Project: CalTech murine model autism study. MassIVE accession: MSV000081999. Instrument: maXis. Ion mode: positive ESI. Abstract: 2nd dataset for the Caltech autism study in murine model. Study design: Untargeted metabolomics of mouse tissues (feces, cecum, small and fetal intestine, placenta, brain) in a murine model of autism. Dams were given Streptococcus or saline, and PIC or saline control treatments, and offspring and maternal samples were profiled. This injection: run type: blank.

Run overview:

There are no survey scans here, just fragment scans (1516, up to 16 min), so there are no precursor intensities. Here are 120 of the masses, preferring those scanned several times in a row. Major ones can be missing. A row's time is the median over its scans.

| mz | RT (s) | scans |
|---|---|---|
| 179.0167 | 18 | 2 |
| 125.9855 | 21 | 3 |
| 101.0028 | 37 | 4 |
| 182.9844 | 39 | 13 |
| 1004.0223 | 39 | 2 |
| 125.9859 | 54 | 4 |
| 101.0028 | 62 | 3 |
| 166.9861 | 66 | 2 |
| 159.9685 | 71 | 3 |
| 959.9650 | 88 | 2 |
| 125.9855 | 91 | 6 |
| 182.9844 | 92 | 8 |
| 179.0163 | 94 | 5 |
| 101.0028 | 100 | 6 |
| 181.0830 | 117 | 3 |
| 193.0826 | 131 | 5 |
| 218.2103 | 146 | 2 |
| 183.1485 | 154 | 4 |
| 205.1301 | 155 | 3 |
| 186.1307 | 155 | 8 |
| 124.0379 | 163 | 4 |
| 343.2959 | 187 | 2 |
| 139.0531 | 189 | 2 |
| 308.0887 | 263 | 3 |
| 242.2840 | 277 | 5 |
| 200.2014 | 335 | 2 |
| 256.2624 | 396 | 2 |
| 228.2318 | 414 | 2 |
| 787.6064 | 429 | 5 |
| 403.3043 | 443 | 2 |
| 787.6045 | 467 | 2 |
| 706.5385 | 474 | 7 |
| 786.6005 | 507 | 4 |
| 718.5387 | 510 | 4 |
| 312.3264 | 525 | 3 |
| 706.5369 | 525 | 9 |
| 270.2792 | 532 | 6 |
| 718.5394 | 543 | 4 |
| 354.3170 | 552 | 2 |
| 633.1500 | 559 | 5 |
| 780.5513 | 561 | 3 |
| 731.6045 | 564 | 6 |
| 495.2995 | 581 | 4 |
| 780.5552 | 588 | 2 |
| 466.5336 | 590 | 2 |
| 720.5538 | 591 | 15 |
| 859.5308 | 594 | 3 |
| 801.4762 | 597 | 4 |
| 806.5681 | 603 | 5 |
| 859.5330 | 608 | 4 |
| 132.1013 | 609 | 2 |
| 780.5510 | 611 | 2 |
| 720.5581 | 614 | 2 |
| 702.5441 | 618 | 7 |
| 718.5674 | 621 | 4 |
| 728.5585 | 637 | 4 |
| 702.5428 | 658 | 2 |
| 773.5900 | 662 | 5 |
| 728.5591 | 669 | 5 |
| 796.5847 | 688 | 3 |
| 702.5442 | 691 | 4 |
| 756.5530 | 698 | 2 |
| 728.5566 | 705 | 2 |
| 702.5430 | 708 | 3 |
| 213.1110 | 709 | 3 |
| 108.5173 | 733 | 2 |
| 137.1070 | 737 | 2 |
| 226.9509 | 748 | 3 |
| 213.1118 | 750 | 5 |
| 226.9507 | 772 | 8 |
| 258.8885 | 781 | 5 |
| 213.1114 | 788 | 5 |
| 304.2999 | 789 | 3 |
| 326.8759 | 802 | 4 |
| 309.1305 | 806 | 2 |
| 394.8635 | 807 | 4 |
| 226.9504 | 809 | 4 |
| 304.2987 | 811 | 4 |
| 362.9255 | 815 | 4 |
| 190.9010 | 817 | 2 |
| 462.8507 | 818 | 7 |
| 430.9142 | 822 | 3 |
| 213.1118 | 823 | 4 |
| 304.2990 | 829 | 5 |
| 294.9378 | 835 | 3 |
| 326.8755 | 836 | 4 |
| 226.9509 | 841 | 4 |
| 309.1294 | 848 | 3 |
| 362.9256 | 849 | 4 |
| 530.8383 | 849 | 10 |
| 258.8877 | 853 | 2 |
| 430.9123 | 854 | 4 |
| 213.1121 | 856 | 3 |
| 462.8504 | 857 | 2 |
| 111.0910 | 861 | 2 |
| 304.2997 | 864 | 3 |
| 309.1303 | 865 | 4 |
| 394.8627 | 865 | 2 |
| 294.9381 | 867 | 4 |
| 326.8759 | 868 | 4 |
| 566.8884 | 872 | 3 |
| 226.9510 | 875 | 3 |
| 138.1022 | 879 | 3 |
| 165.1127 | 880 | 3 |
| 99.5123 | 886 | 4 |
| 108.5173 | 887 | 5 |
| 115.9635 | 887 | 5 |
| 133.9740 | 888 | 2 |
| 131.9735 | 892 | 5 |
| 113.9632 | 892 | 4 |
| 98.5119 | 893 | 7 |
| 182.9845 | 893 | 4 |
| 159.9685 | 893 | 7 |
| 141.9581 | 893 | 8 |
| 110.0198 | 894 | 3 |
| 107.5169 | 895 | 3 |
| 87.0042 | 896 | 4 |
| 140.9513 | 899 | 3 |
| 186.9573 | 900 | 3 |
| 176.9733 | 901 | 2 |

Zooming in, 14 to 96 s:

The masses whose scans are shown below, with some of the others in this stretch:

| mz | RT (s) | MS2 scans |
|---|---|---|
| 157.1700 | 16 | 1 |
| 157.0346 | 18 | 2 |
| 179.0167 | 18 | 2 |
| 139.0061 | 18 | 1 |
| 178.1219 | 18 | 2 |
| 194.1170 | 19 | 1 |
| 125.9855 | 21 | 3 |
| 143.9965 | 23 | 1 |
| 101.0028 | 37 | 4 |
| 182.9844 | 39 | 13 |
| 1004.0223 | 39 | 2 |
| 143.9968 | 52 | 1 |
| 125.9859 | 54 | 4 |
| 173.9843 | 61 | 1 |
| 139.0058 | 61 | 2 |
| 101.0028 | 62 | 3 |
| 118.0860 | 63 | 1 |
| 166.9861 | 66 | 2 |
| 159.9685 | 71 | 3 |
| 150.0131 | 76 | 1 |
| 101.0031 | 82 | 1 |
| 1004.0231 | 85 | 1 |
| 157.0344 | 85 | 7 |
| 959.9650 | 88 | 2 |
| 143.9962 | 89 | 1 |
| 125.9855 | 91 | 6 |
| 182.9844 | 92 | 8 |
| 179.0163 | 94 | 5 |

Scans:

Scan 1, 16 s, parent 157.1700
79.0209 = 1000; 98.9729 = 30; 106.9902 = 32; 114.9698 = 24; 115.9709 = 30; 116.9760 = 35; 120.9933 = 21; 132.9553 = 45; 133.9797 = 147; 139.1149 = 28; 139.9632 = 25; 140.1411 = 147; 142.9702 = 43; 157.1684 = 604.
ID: Ion formula probably C9H21N2+. Much of the strong signal is not assigned to this ion.

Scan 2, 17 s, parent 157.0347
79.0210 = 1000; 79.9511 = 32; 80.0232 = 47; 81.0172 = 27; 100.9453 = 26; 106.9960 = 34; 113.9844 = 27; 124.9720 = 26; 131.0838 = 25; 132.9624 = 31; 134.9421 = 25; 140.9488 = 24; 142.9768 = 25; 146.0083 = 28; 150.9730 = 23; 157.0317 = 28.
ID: Ion formula C4H13O2S2+; adduct and structure open. A better scan would help confirm this. Estimated probability 0.92.
Peaks: 79.0210 = C2H7OS+ (loss of C2H6OS)

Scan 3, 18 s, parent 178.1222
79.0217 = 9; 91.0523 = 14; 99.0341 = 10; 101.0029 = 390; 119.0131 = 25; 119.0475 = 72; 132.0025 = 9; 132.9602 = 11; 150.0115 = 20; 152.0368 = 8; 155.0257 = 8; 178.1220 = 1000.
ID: Ion formula probably C11H16NO+. A better scan would help confirm this.

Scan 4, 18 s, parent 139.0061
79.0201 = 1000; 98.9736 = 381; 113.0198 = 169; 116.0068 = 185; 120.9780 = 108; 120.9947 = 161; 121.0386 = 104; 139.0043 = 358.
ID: Reads as inorganic or metal-containing ion. A better scan would help confirm this. Estimated probability 0.61.

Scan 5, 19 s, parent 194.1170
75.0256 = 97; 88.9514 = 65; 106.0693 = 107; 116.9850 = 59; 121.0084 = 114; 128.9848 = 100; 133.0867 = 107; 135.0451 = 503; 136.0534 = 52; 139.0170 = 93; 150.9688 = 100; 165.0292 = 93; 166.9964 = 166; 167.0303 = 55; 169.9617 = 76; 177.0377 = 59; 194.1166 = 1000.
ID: Ion formula probably C11H16NO2+.

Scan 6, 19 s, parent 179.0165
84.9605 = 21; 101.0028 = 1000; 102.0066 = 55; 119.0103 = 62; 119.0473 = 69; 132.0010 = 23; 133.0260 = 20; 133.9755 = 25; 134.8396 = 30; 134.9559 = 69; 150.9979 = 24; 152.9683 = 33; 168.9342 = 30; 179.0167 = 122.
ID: Ion formula C4H12NaO2S2+; adduct and structure open. This ion alone may not settle the call. Estimated probability 0.95.
Peaks: 101.0028 = C2H6NaOS+ (loss of C2H6OS) | 179.0167 = C4H12NaO2S2+ precursor

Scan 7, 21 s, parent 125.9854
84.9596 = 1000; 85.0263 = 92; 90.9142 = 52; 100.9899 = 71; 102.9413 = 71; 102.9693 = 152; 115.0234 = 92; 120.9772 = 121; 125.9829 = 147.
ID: Likely calcium adduct ion: CaC3H4NO2+. Estimated probability 0.89.

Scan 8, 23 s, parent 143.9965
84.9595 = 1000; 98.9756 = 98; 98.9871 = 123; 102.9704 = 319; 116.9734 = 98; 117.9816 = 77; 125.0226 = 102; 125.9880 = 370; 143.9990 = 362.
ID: Reads as inorganic or metal-containing ion. Estimated probability 0.80.

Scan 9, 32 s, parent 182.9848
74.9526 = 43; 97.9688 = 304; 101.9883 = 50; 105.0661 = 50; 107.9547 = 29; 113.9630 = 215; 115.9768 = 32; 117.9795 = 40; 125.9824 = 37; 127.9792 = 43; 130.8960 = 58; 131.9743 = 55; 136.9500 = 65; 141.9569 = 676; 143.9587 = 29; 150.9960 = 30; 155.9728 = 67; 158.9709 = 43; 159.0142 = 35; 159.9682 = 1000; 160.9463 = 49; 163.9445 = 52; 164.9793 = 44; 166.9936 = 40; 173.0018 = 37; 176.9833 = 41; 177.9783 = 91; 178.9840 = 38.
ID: Reads as inorganic or metal-containing ion. Estimated probability 0.80.

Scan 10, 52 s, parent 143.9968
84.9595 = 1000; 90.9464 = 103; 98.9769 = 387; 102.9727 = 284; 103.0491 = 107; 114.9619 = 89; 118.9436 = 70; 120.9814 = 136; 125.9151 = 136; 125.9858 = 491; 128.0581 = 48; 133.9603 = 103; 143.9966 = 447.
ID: Reads as inorganic or metal-containing ion. Estimated probability 0.80.

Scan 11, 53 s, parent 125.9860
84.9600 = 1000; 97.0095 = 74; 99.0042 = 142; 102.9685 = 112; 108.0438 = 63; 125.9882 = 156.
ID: Reads as inorganic or metal-containing ion. Estimated probability 0.80.

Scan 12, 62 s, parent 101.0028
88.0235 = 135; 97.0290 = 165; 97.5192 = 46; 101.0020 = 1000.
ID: Ion formula probably C2H6NaOS+. Possibly formed in the source.

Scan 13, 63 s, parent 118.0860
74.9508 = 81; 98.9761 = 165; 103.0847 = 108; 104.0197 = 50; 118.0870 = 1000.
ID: Ion formula C5H12NO2+; adduct and structure open.

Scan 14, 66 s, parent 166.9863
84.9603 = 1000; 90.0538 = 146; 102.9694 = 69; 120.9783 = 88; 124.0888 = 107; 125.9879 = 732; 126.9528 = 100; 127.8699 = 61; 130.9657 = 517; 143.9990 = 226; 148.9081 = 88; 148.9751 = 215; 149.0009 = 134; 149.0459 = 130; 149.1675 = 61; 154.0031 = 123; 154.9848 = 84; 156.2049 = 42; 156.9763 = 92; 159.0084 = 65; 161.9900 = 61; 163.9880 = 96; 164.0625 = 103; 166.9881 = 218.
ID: Reads as inorganic or metal-containing ion. Estimated probability 0.80.

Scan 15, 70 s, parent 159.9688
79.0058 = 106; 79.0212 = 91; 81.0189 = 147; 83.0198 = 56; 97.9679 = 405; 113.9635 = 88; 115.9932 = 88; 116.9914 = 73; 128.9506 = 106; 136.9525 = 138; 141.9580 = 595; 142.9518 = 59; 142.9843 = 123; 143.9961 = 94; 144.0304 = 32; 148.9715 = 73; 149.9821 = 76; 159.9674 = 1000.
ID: Neutral losses: H2O to 141.9580, CH2O2 to 113.9635. Formula: undetermined. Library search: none.

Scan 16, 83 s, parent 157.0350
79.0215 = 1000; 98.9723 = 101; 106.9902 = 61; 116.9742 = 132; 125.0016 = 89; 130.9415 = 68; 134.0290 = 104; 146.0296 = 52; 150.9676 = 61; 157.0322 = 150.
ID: Ion formula C4H13O2S2+; adduct and structure open. Estimated probability 0.98.
Peaks: 79.0215 = C2H7OS+ (loss of C2H6OS)

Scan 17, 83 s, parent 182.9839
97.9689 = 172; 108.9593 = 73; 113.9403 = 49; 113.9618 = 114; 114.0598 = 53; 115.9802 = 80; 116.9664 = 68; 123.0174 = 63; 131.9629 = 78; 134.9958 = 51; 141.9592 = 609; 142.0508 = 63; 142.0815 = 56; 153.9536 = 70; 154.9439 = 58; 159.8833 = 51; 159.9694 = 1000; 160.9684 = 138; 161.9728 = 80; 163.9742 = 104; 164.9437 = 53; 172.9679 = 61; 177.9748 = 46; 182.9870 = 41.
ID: Reads as inorganic or metal-containing ion. Estimated probability 0.80.

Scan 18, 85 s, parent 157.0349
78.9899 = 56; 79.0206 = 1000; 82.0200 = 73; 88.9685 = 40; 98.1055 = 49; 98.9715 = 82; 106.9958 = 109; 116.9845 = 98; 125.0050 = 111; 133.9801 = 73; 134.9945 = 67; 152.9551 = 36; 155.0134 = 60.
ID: Ion formula C4H13O2S2+; adduct and structure open. Estimated probability 0.98.
Peaks: 79.0206 = C2H7OS+ (loss of C2H6OS)

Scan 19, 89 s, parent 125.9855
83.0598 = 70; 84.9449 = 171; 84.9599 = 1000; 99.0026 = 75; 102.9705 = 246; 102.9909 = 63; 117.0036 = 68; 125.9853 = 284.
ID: Likely calcium adduct ion: CaC3H4NO2+. A better scan would help confirm this. Estimated probability 0.87.

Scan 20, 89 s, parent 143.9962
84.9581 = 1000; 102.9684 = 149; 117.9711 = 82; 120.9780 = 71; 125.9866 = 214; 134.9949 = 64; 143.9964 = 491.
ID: Reads as inorganic or metal-containing ion. Estimated probability 0.80.

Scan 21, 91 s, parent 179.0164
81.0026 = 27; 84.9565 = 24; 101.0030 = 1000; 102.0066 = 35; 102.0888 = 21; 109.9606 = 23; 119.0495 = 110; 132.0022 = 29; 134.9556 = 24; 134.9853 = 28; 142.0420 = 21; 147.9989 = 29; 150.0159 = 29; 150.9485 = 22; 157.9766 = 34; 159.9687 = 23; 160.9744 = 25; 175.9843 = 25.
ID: Ion formula probably C4H12NaO2S2+. A better scan would help confirm this. Estimated probability 0.80.
Peaks: 101.0030 = C2H6NaOS+ (loss of C2H6OS)

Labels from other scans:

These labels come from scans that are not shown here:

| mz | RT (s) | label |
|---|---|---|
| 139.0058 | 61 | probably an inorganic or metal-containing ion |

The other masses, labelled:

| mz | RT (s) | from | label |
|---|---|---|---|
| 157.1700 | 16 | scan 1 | tentatively C9H21N2+ (the spectrum may be mixed) |
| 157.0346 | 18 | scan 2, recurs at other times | probably C4H13O2S2+ (perhaps background, or a peak's tail) |
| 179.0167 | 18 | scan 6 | probably C4H12NaO2S2+ |
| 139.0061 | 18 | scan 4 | probably an inorganic or metal-containing ion |
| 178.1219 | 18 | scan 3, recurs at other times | tentatively C11H16NO+ (perhaps background, or a peak's tail) |
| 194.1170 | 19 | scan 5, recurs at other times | tentatively C11H16NO2+ (perhaps background, or a peak's tail) |
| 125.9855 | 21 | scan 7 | probably a calcium adduct ion |
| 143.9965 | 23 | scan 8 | probably an inorganic or metal-containing ion |
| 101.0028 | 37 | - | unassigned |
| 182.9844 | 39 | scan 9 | probably an inorganic or metal-containing ion |
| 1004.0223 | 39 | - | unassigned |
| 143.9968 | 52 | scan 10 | probably an inorganic or metal-containing ion |
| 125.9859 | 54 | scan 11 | probably an inorganic or metal-containing ion |
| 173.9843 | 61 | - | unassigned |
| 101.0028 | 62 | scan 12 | tentatively C2H6NaOS+ |
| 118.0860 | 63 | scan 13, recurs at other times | probably C5H12NO2+ (perhaps background, or a peak's tail) |
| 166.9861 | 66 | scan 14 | probably an inorganic or metal-containing ion |
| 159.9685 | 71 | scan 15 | unassigned |
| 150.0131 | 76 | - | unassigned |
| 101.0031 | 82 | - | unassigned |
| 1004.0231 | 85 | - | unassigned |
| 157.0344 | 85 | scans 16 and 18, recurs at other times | C4H13O2S2+ (perhaps background, or a peak's tail) |
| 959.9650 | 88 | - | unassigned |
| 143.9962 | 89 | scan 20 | probably an inorganic or metal-containing ion |
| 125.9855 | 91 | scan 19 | probably a calcium adduct ion |
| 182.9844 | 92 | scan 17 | probably an inorganic or metal-containing ion |
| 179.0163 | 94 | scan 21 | tentatively C4H12NaO2S2+ |